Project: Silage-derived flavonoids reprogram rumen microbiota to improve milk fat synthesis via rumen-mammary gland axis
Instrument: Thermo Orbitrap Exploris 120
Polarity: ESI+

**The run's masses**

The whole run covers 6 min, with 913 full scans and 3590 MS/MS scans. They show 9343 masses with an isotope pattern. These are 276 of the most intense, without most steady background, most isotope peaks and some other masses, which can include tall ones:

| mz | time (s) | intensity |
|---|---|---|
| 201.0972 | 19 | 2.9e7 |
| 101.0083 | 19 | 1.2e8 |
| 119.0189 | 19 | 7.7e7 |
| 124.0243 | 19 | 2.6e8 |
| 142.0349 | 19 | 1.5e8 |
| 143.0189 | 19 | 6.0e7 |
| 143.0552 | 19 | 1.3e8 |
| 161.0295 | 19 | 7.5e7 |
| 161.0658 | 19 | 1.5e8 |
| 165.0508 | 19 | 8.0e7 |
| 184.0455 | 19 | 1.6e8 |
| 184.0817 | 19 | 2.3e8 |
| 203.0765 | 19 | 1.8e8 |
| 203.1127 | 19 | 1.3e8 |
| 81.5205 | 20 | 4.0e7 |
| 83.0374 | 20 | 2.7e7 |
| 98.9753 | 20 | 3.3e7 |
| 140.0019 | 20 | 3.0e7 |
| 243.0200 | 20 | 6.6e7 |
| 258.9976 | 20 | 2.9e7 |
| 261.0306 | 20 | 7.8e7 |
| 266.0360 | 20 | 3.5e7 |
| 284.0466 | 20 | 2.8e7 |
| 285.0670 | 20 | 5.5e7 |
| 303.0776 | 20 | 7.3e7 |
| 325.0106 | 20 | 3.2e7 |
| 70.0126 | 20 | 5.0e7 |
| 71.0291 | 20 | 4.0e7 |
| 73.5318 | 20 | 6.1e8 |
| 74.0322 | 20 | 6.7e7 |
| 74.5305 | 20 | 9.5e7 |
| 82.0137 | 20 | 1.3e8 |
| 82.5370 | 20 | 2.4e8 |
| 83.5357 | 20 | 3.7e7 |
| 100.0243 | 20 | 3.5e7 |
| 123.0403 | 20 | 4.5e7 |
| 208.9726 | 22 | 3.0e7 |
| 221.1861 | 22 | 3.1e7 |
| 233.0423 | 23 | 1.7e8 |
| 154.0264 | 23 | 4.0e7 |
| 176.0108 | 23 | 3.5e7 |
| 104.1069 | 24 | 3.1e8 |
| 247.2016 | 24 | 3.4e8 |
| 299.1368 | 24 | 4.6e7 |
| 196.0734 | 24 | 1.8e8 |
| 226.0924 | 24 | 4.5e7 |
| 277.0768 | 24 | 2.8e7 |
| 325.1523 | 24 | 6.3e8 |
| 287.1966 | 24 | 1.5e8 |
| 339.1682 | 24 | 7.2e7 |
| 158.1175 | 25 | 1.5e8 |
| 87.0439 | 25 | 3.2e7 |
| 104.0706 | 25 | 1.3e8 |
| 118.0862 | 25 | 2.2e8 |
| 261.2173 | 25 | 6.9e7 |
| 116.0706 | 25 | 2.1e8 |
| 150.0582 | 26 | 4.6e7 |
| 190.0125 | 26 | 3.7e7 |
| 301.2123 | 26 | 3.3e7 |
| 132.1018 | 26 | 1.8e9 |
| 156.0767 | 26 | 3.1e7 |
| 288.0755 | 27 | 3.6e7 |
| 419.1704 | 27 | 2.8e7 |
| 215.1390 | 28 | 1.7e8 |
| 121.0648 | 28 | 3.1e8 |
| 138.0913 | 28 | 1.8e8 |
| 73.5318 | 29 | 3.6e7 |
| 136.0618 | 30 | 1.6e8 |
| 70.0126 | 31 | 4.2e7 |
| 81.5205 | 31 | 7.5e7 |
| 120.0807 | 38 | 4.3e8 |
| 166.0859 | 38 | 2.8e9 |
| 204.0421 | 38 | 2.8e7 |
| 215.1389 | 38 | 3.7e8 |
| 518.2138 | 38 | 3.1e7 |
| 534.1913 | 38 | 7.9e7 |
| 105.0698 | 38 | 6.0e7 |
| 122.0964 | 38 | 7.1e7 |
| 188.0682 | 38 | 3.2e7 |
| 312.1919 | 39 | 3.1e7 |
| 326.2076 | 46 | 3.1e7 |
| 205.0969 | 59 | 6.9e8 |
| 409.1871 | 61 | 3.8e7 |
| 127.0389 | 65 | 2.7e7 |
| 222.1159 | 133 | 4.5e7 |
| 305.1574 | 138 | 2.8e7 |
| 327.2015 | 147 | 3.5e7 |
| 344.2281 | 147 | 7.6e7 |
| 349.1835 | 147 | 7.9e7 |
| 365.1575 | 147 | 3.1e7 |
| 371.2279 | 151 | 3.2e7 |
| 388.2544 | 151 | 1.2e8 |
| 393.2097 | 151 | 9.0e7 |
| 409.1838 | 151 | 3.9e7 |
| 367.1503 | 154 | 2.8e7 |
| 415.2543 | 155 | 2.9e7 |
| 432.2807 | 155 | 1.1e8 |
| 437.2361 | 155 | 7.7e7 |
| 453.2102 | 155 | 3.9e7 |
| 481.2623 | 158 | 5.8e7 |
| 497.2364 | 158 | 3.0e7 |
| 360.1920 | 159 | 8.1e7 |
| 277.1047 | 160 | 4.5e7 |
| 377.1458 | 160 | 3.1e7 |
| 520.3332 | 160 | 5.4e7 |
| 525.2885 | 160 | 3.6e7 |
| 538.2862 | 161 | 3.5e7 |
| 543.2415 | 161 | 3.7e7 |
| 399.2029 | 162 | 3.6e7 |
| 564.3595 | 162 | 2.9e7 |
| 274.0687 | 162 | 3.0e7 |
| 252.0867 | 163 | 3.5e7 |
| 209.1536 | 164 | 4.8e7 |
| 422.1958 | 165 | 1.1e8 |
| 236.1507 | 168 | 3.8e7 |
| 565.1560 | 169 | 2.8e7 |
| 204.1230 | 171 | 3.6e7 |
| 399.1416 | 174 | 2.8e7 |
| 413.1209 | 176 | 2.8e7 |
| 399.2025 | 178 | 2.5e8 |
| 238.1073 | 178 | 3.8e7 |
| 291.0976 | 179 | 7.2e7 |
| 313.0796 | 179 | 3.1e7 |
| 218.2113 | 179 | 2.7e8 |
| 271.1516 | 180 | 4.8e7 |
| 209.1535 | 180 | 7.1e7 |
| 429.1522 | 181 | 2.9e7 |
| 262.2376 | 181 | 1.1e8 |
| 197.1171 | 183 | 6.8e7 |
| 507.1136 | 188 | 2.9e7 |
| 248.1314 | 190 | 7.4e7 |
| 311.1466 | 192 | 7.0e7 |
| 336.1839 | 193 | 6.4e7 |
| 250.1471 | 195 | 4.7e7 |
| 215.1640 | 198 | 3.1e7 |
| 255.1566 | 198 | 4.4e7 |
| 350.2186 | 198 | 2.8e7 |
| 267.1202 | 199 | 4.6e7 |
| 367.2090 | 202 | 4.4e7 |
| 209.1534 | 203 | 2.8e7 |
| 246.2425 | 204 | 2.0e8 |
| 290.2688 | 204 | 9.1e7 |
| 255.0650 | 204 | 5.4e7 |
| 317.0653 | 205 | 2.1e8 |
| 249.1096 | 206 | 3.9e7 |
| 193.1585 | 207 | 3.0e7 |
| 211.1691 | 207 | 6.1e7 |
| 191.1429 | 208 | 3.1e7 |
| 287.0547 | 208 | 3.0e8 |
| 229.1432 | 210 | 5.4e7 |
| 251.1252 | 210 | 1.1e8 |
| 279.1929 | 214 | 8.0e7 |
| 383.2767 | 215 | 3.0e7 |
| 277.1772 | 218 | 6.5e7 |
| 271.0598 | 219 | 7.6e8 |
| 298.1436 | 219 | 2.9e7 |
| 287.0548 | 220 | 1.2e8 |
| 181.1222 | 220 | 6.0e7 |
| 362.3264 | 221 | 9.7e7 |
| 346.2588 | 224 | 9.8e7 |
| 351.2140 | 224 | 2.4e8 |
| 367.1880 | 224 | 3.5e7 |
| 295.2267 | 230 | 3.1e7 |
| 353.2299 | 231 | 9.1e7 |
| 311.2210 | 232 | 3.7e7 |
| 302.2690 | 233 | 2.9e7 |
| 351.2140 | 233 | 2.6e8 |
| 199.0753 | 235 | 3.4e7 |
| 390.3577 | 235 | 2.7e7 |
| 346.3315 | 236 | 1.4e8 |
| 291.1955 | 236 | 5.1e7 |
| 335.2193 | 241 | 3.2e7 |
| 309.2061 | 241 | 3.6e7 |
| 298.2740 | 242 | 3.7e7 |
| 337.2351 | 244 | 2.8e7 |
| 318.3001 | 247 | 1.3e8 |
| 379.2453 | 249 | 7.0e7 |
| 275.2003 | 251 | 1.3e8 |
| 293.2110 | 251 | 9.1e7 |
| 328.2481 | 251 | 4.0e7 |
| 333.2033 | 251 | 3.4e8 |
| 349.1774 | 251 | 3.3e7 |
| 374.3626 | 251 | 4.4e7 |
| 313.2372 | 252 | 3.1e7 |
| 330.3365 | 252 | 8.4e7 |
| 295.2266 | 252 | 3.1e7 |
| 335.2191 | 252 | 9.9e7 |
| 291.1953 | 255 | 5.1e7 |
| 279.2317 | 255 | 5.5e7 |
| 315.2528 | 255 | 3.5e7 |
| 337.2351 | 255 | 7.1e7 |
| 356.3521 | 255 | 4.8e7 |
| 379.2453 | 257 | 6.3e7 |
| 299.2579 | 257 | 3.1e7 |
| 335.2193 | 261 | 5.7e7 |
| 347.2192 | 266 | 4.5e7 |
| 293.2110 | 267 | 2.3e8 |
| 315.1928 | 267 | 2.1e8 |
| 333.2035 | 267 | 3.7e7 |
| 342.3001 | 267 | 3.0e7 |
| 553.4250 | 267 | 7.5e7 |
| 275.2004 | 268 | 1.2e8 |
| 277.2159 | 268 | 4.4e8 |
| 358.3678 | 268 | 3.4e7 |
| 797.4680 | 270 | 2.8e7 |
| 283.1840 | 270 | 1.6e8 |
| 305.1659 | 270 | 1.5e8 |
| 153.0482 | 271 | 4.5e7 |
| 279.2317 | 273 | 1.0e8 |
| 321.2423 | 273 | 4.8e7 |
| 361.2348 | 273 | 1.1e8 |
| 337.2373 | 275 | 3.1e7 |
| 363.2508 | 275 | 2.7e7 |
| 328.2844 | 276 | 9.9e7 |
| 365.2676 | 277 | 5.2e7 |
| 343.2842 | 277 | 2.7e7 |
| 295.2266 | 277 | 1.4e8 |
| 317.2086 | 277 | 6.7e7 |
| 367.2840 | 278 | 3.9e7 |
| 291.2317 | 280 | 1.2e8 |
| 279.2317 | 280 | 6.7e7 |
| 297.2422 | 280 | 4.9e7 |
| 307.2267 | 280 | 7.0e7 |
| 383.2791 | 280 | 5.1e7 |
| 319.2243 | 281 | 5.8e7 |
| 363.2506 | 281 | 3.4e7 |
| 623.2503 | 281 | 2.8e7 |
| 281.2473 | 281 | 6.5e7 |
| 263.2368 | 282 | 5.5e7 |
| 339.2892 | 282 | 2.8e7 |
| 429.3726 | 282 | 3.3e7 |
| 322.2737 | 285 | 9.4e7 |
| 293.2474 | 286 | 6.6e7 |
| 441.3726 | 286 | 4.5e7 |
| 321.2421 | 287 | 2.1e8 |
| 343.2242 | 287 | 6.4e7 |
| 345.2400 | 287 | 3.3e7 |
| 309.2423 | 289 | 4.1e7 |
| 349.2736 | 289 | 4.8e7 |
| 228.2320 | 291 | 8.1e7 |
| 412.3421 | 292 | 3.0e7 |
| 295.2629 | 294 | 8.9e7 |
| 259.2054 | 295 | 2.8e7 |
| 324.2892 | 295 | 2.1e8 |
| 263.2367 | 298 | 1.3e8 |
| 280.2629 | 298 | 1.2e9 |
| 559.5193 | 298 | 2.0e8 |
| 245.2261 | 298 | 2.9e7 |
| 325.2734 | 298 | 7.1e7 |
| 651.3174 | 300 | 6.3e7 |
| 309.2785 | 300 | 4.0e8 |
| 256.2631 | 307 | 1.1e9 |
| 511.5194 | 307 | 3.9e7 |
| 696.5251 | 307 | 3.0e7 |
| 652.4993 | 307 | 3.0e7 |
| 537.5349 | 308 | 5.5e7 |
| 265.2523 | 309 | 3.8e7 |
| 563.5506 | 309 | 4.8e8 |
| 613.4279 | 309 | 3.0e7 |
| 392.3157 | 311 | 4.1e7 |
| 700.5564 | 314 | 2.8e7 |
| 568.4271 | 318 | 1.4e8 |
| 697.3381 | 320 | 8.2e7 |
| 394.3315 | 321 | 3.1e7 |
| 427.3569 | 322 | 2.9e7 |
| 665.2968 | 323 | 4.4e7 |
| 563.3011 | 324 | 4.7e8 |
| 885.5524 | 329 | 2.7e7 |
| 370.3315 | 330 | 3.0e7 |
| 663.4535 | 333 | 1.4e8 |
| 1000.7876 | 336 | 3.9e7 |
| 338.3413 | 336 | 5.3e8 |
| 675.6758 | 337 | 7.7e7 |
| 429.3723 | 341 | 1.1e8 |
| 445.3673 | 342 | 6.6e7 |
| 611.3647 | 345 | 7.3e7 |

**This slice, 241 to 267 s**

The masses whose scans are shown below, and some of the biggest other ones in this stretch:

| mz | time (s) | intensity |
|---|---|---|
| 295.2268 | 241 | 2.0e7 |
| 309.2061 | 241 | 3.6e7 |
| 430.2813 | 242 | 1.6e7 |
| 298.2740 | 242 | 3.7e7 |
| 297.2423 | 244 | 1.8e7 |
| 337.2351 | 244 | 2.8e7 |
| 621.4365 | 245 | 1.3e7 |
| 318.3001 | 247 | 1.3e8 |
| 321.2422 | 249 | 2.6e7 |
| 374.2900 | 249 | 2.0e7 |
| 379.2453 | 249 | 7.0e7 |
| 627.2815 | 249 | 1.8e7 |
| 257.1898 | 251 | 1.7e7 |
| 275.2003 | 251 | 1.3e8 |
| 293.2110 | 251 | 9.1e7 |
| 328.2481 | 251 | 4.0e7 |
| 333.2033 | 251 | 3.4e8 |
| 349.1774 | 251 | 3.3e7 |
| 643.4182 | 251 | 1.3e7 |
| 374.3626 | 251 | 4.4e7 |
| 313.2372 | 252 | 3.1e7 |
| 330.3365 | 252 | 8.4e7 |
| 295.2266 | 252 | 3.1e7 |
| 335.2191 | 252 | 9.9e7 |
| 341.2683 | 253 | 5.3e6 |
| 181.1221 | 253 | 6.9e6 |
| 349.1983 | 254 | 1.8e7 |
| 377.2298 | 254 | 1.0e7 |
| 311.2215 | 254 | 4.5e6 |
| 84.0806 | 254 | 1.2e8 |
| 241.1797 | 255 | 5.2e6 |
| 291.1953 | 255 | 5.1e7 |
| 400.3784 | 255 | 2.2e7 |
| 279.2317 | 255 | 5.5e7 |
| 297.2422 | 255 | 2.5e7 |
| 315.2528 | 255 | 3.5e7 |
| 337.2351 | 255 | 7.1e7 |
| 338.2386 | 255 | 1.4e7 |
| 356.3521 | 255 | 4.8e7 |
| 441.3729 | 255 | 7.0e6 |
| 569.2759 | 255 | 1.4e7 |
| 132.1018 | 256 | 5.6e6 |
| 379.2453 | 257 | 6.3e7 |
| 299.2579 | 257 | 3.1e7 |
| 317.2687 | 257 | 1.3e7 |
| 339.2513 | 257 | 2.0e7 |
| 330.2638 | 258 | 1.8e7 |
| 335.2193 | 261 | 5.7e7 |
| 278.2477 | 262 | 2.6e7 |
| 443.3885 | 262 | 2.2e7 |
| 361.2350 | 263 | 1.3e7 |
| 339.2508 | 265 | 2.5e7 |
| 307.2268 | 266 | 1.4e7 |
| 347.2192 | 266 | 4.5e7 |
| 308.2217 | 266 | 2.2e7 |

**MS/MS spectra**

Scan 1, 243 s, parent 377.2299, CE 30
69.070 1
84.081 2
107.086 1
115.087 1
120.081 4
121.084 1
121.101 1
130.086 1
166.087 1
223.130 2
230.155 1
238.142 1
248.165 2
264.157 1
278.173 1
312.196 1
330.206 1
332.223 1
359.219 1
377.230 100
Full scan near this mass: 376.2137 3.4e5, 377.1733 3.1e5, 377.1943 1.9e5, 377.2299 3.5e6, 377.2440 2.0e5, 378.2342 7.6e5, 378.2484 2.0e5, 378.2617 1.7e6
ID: Mass differences fit H2O to 359.219. By mass alone: 166.087 C9H12NO2+, 130.086 C6H12NO2+, 121.101 C9H13+, 120.081 C8H10N+, 115.087 C5H11N2O+, 107.086 C8H11+, 84.081 C5H10N+, 69.070 C5H9+.

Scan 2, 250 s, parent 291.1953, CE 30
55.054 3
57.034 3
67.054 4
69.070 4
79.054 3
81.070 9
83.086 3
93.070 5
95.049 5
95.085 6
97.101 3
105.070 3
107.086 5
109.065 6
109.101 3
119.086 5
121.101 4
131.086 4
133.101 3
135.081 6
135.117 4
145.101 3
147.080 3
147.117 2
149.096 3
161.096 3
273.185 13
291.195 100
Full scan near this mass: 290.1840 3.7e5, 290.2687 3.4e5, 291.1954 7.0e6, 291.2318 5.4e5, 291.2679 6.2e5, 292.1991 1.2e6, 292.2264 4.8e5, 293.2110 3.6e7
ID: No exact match. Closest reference: FA 18:2;O3 ([M+H-2H2O]+ 293.2111), shifted by -2.0157 (-H2). (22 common, 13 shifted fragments) That gives C18H27O3+. The formula is firmer than the structure.
Peaks:
- 55.054 C4H7+
- 67.054 C5H7+
- 69.070 C5H9+
- 79.054 C6H7+
- 81.070 C6H9+
- 83.086 C6H11+
- 93.070 C7H9+
- 95.049 C6H7O+
- 95.085 C7H11+
- 97.101 C7H13+
- 105.070 C8H9+
- 107.086 C8H11+
- 109.065 C7H9O+
- 109.101 C8H13+
- 119.086 C9H11+
- 121.101 C9H13+
- 131.086 C10H11+
- 133.101 C10H13+
- 135.081 C9H11O+
- 135.117 C10H15+
- 145.101 C11H13+
- 147.080 C10H11O+
- 147.117 C11H15+
- 149.096 C10H13O+
- 161.096 C11H13O+
- 273.185 C18H25O2+
- 291.195 C18H27O3+ (precursor)

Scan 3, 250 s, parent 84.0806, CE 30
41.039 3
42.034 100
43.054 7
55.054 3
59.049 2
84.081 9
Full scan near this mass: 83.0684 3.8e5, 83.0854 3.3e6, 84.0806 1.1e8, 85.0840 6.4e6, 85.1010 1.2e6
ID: Composition C5H10N+; not identified further. Class: Organonitrogen compounds.
Peaks:
- 42.034 C2H4N+
- 43.054 C3H7+
- 84.081 C5H10N+ (precursor)

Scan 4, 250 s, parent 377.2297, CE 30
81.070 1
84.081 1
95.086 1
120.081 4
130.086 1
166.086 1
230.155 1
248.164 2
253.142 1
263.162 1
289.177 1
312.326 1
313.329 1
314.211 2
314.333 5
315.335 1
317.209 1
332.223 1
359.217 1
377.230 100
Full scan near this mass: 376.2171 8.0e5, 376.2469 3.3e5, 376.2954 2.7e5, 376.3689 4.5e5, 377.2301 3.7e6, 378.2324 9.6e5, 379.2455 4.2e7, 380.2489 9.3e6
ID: Mass differences fit C2H4O2 to 317.209. By mass alone: 130.086 C6H12NO2+, 120.081 C8H10N+, 95.086 C7H11+, 84.081 C5H10N+, 81.070 C6H9+.

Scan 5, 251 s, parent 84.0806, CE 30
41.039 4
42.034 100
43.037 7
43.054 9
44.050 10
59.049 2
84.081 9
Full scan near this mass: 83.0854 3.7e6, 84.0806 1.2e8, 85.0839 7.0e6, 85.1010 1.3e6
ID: Composition C5H10N+; not identified further. Class: Organonitrogen compounds.
Peaks:
- 42.034 C2H4N+
- 43.054 C3H7+
- 44.050 C2H6N+
- 84.081 C5H10N+ (precursor)

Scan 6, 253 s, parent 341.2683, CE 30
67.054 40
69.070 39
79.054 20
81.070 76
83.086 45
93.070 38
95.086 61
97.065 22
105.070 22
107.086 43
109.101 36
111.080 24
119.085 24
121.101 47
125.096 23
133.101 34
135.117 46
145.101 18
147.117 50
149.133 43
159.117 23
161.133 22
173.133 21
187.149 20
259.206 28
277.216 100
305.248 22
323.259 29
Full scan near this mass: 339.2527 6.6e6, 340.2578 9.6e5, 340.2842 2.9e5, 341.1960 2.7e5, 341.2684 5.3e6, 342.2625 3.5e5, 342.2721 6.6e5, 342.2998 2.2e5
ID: Ion C20H37O4+, likely [M+H]+ of C20H36O4; structure open.
Peaks:
- 67.054 C5H7+
- 69.070 C5H9+
- 79.054 C6H7+
- 81.070 C6H9+
- 83.086 C6H11+
- 93.070 C7H9+
- 95.086 C7H11+
- 97.065 C6H9O+
- 105.070 C8H9+
- 107.086 C8H11+
- 109.101 C8H13+
- 111.080 C7H11O+
- 119.085 C9H11+
- 121.101 C9H13+
- 125.096 C8H13O+
- 133.101 C10H13+
- 135.117 C10H15+
- 145.101 C11H13+
- 147.117 C11H15+
- 149.133 C11H17+
- 159.117 C12H15+
- 161.133 C12H17+
- 173.133 C13H17+
- 187.149 C14H19+
- 259.206 C18H27O+
- 277.216 C18H29O2+
- 305.248 C20H33O2+
- 323.259 C20H35O3+
Ranked candidates for C20H36O4 [M+H]+:
- dimethyl (E)-octadec-9-enedioate, COC(=O)CCCCCCCC=CCCCCCCCC(=O)OC: 0.43
- none of these: 0.57

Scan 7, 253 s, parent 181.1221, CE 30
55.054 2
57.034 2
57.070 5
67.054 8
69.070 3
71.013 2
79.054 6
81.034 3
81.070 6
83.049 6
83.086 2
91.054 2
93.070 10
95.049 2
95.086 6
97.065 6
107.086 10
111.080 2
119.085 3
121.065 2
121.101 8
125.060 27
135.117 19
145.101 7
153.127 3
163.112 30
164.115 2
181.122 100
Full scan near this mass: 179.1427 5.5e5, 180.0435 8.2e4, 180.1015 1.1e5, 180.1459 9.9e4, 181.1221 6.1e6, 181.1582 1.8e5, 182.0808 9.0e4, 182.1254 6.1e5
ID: Composition C11H17O2+; not identified further.
Peaks:
- 55.054 C4H7+
- 57.034 C3H5O+
- 57.070 C4H9+
- 67.054 C5H7+
- 69.070 C5H9+
- 71.013 C3H3O2+
- 79.054 C6H7+
- 81.034 C5H5O+
- 81.070 C6H9+
- 83.049 C5H7O+
- 83.086 C6H11+
- 91.054 C7H7+
- 93.070 C7H9+
- 95.049 C6H7O+
- 95.086 C7H11+
- 97.065 C6H9O+
- 107.086 C8H11+
- 111.080 C7H11O+
- 119.085 C9H11+
- 121.065 C8H9O+
- 121.101 C9H13+
- 125.060 C7H9O2+
- 135.117 C10H15+
- 145.101 C11H13+
- 153.127 C10H17O+
- 163.112 C11H15O+
- 181.122 C11H17O2+ (precursor)

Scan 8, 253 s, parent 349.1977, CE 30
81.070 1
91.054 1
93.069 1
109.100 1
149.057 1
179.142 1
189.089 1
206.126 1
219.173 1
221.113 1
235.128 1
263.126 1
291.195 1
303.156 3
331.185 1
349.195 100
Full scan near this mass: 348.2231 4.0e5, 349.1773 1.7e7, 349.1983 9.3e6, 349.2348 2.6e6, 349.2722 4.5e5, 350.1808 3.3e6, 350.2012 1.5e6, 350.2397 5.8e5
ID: Mass differences fit C2H6O to 303.156. By mass alone: 93.069 C7H9+, 91.054 C7H7+, 81.070 C6H9+. The spectrum may be mixed.

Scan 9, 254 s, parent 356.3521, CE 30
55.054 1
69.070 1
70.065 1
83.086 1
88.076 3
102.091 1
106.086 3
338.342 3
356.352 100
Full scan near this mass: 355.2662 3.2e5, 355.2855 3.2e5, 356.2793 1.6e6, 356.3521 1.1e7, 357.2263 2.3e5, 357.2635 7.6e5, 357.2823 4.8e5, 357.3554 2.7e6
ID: Composition C22H46NO2+; not identified further.
Peaks:
- 55.054 C4H7+
- 69.070 C5H9+
- 70.065 C4H8N+
- 83.086 C6H11+
- 88.076 C4H10NO+
- 102.091 C5H12NO+
- 106.086 C4H12NO2+
- 338.342 C22H44NO+
- 356.352 C22H46NO2+ (precursor)

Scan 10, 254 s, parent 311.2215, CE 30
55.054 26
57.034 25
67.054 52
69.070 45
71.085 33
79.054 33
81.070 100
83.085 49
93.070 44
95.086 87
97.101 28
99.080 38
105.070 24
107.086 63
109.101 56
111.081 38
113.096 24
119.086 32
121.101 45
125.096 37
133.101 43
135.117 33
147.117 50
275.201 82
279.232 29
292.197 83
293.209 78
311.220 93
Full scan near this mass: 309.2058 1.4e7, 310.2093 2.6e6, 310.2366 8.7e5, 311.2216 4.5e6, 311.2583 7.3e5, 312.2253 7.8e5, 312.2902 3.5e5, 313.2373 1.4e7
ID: Mass differences fit 2 H2O to 275.201. By mass alone: 147.117 C11H15+, 135.117 C10H15+, 133.101 C10H13+, 125.096 C8H13O+, 121.101 C9H13+, 119.086 C9H11+, 113.096 C7H13O+, 111.081 C7H11O+, 109.101 C8H13+, 107.086 C8H11+, 105.070 C8H9+, 99.080 C6H11O+, 97.101 C7H13+, 95.086 C7H11+, 93.070 C7H9+, 83.085 C6H11+, 81.070 C6H9+, 79.054 C6H7+, 71.085 C5H11+, 69.070 C5H9+, 67.054 C5H7+, 57.034 C3H5O+, 55.054 C4H7+.

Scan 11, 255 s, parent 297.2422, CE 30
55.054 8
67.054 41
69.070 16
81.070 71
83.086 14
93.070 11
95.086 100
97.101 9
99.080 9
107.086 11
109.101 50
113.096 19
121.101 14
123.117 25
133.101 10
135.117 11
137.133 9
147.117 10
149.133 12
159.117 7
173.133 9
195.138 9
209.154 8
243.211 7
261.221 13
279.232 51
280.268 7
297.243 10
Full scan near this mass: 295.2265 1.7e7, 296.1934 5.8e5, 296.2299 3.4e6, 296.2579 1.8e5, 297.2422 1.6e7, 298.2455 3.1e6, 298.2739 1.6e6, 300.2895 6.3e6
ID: Composition C18H33O3+; not identified further.
Peaks:
- 55.054 C4H7+
- 67.054 C5H7+
- 69.070 C5H9+
- 81.070 C6H9+
- 83.086 C6H11+
- 93.070 C7H9+
- 95.086 C7H11+
- 97.101 C7H13+
- 99.080 C6H11O+
- 107.086 C8H11+
- 109.101 C8H13+
- 113.096 C7H13O+
- 121.101 C9H13+
- 123.117 C9H15+
- 133.101 C10H13+
- 135.117 C10H15+
- 137.133 C10H17+
- 147.117 C11H15+
- 149.133 C11H17+
- 159.117 C12H15+
- 195.138 C12H19O2+
- 209.154 C13H21O2+
- 243.211 C18H27+
- 261.221 C18H29O+
- 279.232 C18H31O2+
- 297.243 C18H33O3+ (precursor)

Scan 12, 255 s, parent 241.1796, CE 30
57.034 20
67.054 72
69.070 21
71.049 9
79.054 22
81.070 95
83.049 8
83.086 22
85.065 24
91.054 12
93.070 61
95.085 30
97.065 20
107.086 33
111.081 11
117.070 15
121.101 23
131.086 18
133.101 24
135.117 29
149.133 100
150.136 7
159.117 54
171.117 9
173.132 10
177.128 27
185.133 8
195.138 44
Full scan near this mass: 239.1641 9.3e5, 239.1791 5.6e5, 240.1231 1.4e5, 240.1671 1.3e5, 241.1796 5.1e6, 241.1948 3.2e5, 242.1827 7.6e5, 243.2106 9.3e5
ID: Composition C14H25O3+; not identified further.
Peaks:
- 57.034 C3H5O+
- 67.054 C5H7+
- 69.070 C5H9+
- 71.049 C4H7O+
- 79.054 C6H7+
- 81.070 C6H9+
- 83.049 C5H7O+
- 83.086 C6H11+
- 85.065 C5H9O+
- 91.054 C7H7+
- 93.070 C7H9+
- 95.085 C7H11+
- 97.065 C6H9O+
- 107.086 C8H11+
- 111.081 C7H11O+
- 117.070 C9H9+
- 121.101 C9H13+
- 131.086 C10H11+
- 135.117 C10H15+
- 149.133 C11H17+
- 159.117 C12H15+
- 171.117 C13H15+
- 173.132 C13H17+
- 177.128 C12H17O+
- 195.138 C12H19O2+

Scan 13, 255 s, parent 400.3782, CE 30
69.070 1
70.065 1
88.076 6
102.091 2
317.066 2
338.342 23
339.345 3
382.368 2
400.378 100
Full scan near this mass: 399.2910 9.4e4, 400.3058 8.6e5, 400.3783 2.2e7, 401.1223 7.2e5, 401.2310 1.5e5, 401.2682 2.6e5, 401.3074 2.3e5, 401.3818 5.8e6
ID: Ion C24H50NO3+, likely [M+H]+ of C24H49NO3; structure open.
Peaks:
- 88.076 C4H10NO+
- 102.091 C5H12NO+
- 338.342 C22H44NO+
- 382.368 C24H48NO2+
- 400.378 C24H50NO3+ (precursor)
Ranked candidates for C24H49NO3 [M+H]+:
- CCCCCCCCC=CCCCCCCCCN(CCO)CCOCCO: 0.46
- none of these: 0.54

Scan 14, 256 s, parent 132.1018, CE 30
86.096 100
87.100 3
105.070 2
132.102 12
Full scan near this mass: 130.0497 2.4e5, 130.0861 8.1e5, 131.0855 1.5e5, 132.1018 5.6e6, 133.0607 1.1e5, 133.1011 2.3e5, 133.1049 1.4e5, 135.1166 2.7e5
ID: Composition C6H14NO2+; not identified further.
Peaks:
- 86.096 C5H12N+
- 132.102 C6H14NO2+ (precursor)

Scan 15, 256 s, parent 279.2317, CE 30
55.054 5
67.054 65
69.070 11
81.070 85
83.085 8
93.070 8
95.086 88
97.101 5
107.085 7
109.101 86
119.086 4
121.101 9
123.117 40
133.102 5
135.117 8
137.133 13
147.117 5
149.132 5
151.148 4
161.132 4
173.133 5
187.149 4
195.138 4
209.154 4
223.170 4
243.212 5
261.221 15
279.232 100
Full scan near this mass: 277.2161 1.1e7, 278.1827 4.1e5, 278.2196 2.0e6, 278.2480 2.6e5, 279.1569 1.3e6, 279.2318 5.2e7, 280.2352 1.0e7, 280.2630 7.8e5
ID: Composition C18H31O2+; not identified further. Class: Fatty Acyls.
Peaks:
- 55.054 C4H7+
- 67.054 C5H7+
- 69.070 C5H9+
- 81.070 C6H9+
- 83.085 C6H11+
- 93.070 C7H9+
- 95.086 C7H11+
- 97.101 C7H13+
- 107.085 C8H11+
- 109.101 C8H13+
- 119.086 C9H11+
- 121.101 C9H13+
- 123.117 C9H15+
- 133.102 C10H13+
- 135.117 C10H15+
- 137.133 C10H17+
- 147.117 C11H15+
- 149.132 C11H17+
- 151.148 C11H19+
- 161.132 C12H17+
- 195.138 C12H19O2+
- 209.154 C13H21O2+
- 223.170 C14H23O2+
- 243.212 C18H27+
- 261.221 C18H29O+
- 279.232 C18H31O2+ (precursor)

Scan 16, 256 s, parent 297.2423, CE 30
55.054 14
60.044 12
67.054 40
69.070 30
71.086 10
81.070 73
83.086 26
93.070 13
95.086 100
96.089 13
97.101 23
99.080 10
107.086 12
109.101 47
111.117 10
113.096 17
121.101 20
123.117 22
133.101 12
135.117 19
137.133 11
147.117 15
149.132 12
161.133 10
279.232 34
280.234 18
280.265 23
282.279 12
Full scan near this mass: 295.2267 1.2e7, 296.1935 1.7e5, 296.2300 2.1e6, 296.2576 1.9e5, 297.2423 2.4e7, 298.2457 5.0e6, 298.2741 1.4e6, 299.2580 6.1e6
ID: A weak lead: FA 18:1;O2, C18H34O4, [M+H-H2O]+.
Peaks:
- 55.054 C4H7+
- 67.054 C5H7+
- 69.070 C5H9+
- 71.086 C5H11+
- 81.070 C6H9+
- 83.086 C6H11+
- 93.070 C7H9+
- 95.086 C7H11+
- 97.101 C7H13+
- 99.080 C6H11O+
- 107.086 C8H11+
- 109.101 C8H13+
- 111.117 C8H15+
- 113.096 C7H13O+
- 121.101 C9H13+
- 123.117 C9H15+
- 133.101 C10H13+
- 135.117 C10H15+
- 137.133 C10H17+
- 147.117 C11H15+
- 149.132 C11H17+
- 161.133 C12H17+
- 279.232 C18H31O2+

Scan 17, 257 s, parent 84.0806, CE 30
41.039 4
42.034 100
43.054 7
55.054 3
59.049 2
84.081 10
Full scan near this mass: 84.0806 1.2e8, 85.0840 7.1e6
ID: Composition C5H10N+; not identified further.
Peaks:
- 42.034 C2H4N+
- 43.054 C3H7+
- 84.081 C5H10N+ (precursor)

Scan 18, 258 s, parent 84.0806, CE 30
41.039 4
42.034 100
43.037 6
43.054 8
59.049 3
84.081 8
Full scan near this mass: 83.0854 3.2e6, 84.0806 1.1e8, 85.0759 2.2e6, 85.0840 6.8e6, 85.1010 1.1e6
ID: Ion C5H10N+, likely [M+H]+ of C5H9N; structure open.
Peaks:
- 41.039 C3H5+
- 42.034 C2H4N+
- 43.054 C3H7+
- 84.081 C5H10N+ (precursor)
Ranked candidates for C5H9N [M+H]+:
- Isovaleronitrile, CC(C)CC#N: 0.32
- none of these: 0.68

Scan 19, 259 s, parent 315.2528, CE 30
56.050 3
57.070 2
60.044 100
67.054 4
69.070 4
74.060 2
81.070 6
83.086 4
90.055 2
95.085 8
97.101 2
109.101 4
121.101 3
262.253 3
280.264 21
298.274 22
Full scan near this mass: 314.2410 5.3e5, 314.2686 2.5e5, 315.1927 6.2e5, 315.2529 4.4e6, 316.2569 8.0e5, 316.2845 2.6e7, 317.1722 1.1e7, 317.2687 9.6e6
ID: Tentative composition C18H35O4+. Another ion of the same compound would help confirm this. Much of the strong signal is not assigned to this ion.

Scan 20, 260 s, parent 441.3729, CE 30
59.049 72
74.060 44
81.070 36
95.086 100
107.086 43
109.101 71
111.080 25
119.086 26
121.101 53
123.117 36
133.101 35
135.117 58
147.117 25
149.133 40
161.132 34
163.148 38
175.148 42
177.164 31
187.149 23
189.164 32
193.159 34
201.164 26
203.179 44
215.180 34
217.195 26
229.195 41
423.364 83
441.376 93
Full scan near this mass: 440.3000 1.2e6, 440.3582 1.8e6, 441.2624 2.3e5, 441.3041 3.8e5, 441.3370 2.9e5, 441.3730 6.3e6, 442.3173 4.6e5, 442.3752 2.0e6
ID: By mass alone: 163.148 C12H19+, 161.132 C12H17+, 149.133 C11H17+, 147.117 C11H15+, 135.117 C10H15+, 133.101 C10H13+, 123.117 C9H15+, 121.101 C9H13+, 119.086 C9H11+, 111.080 C7H11O+, 109.101 C8H13+, 107.086 C8H11+, 95.086 C7H11+, 81.070 C6H9+, 74.060 C3H8NO+, 59.049 C3H7O+.

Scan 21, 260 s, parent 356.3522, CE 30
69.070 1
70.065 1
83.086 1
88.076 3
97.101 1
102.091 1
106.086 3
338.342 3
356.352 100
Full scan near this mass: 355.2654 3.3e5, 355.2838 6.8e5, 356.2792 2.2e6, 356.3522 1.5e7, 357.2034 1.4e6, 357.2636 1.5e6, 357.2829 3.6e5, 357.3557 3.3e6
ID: Likely n-oleyldiethanolamine, CCCCCCCCC=CCCCCCCCCN(CCO)CCO or a close isomer (C22H45NO2, [M+H]+).
Peaks:
- 69.070 C5H9+
- 70.065 C4H8N+
- 83.086 C6H11+
- 88.076 C4H10NO+
- 97.101 C7H13+
- 102.091 C5H12NO+
- 106.086 C4H12NO2+
- 338.342 C22H44NO+
- 356.352 C22H46NO2+ (precursor)

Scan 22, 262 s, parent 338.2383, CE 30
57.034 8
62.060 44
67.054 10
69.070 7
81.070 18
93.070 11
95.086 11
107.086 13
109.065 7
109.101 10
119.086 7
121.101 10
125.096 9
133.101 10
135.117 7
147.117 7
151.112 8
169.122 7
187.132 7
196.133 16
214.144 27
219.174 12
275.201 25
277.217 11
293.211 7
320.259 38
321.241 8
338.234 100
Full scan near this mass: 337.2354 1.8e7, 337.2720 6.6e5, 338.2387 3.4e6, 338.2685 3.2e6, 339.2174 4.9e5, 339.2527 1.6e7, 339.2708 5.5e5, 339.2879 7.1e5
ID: By mass alone: 135.117 C10H15+, 133.101 C10H13+, 125.096 C8H13O+, 121.101 C9H13+, 119.086 C9H11+, 109.101 C8H13+, 109.065 C7H9O+, 107.086 C8H11+, 95.086 C7H11+, 93.070 C7H9+, 81.070 C6H9+, 69.070 C5H9+, 67.054 C5H7+, 62.060 C2H8NO+, 57.034 C3H5O+. The spectrum may be mixed.

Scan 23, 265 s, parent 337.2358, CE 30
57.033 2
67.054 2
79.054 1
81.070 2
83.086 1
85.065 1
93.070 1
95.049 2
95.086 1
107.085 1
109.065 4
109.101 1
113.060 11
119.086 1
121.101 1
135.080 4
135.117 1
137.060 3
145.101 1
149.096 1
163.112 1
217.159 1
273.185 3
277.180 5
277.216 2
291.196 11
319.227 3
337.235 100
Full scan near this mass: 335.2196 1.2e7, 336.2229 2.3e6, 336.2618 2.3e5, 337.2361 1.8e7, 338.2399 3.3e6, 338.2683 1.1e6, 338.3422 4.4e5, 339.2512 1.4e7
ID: By mass alone: 163.112 C11H15O+, 149.096 C10H13O+, 145.101 C11H13+, 135.117 C10H15+, 135.080 C9H11O+, 121.101 C9H13+, 119.086 C9H11+, 113.060 C6H9O2+, 109.101 C8H13+, 109.065 C7H9O+, 107.085 C8H11+, 95.086 C7H11+, 95.049 C6H7O+, 93.070 C7H9+, 85.065 C5H9O+, 83.086 C6H11+, 81.070 C6H9+, 79.054 C6H7+, 67.054 C5H7+, 57.033 C3H5O+.

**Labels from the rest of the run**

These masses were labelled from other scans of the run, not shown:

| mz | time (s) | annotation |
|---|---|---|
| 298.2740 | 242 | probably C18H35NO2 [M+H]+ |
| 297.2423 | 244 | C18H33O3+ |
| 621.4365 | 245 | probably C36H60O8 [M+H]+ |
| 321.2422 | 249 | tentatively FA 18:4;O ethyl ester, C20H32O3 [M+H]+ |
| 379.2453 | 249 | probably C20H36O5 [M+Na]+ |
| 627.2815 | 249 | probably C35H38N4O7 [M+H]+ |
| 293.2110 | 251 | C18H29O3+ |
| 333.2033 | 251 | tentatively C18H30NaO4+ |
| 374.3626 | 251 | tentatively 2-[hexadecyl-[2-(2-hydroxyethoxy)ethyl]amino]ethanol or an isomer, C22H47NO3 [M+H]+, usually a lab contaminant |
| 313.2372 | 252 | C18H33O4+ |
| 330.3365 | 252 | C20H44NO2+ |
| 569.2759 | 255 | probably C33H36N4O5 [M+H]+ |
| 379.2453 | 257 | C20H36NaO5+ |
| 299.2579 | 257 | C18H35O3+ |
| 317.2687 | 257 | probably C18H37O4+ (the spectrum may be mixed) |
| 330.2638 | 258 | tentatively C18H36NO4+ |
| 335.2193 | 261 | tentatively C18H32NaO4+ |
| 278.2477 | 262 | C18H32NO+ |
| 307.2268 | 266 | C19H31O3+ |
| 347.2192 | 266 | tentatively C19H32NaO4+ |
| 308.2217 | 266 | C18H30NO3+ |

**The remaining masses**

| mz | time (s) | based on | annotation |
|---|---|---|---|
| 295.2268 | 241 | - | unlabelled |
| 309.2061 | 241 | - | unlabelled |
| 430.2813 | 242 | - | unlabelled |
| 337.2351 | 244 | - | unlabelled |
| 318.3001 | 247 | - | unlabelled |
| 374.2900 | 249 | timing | probably [M+NH4]+ of the molecule that gives 379.2453 (C20H36O5) |
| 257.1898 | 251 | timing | probably [M+H-2H2O]+ of the molecule that gives 293.2110 (C18H28O3) |
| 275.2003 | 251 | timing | probably [M+H-H2O]+ of the molecule that gives 293.2110 (C18H28O3) |
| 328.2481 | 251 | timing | probably [M+NH4]+ of the molecule that gives 333.2033 (tentatively C18H30O4) |
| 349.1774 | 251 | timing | probably [M+K]+ of the molecule that gives 333.2033 (tentatively C18H30O4) |
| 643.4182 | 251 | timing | probably [2M+Na]+ of the molecule that gives 333.2033 (tentatively C18H30O4) |
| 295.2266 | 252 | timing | probably [M+H-H2O]+ of the molecule that gives 313.2372 (C18H32O4) |
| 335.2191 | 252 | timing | probably [M+Na]+ of the molecule that gives 313.2372 (C18H32O4) |
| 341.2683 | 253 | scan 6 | probably C20H36O4 [M+H]+ |
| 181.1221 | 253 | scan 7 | C11H17O2+ |
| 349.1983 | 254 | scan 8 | unlabelled |
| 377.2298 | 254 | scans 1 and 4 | unlabelled |
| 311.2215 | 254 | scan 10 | unlabelled |
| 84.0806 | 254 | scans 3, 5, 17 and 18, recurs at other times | probably C5H9N [M+H]+ (perhaps background, or a peak's tail) |
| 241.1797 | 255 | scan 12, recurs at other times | C14H25O3+ (perhaps background, or a peak's tail) |
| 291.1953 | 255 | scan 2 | C18H27O3+ |
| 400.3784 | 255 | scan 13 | probably C24H49NO3 [M+H]+ |
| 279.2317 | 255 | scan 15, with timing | probably [M+H-2H2O]+ of the molecule that gives 297.2422 (tentatively FA 18:1;O2) |
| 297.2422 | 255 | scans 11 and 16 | tentatively FA 18:1;O2, C18H34O4 [M+H-H2O]+ |
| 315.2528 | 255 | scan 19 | tentatively C18H35O4+ (the spectrum may be mixed) |
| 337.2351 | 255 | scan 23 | unlabelled |
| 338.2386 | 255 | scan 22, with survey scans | probably an isotope peak of 337.2351 |
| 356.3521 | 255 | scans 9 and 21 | likely n-oleyldiethanolamine or an isomer, C22H45NO2 [M+H]+, usually a lab contaminant |
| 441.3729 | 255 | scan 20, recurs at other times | unlabelled (perhaps background, or a peak's tail) |
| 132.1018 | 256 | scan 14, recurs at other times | C6H14NO2+ (perhaps background, or a peak's tail) |
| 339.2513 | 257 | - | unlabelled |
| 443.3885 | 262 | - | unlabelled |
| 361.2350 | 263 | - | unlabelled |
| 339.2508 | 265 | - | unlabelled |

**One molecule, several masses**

- At 249 s, 2 masses probably come from one molecule, C20H36O5: 379.2453 [M+Na]+ and 374.2900 [M+NH4]+.
- At 251 s, 4 masses probably come from one molecule, C18H30O4: 333.2033 [M+Na]+, 328.2481 [M+NH4]+, 349.1774 [M+K]+ and 643.4182 [2M+Na]+.
- At 251 s, 3 masses probably come from one molecule, C18H28O3: 293.2110 [M+H]+, 275.2003 [M+H-H2O]+ and 257.1898 [M+H-2H2O]+.
- At 252 s, 3 masses probably come from one molecule, C18H32O4: 313.2372 [M+H]+, 335.2191 [M+Na]+ and 295.2266 [M+H-H2O]+.
- At 255 s, 2 masses probably come from one molecule, tentatively FA 18:1;O2 (C18H34O4): 297.2422 [M+H-H2O]+ and 279.2317 [M+H-2H2O]+.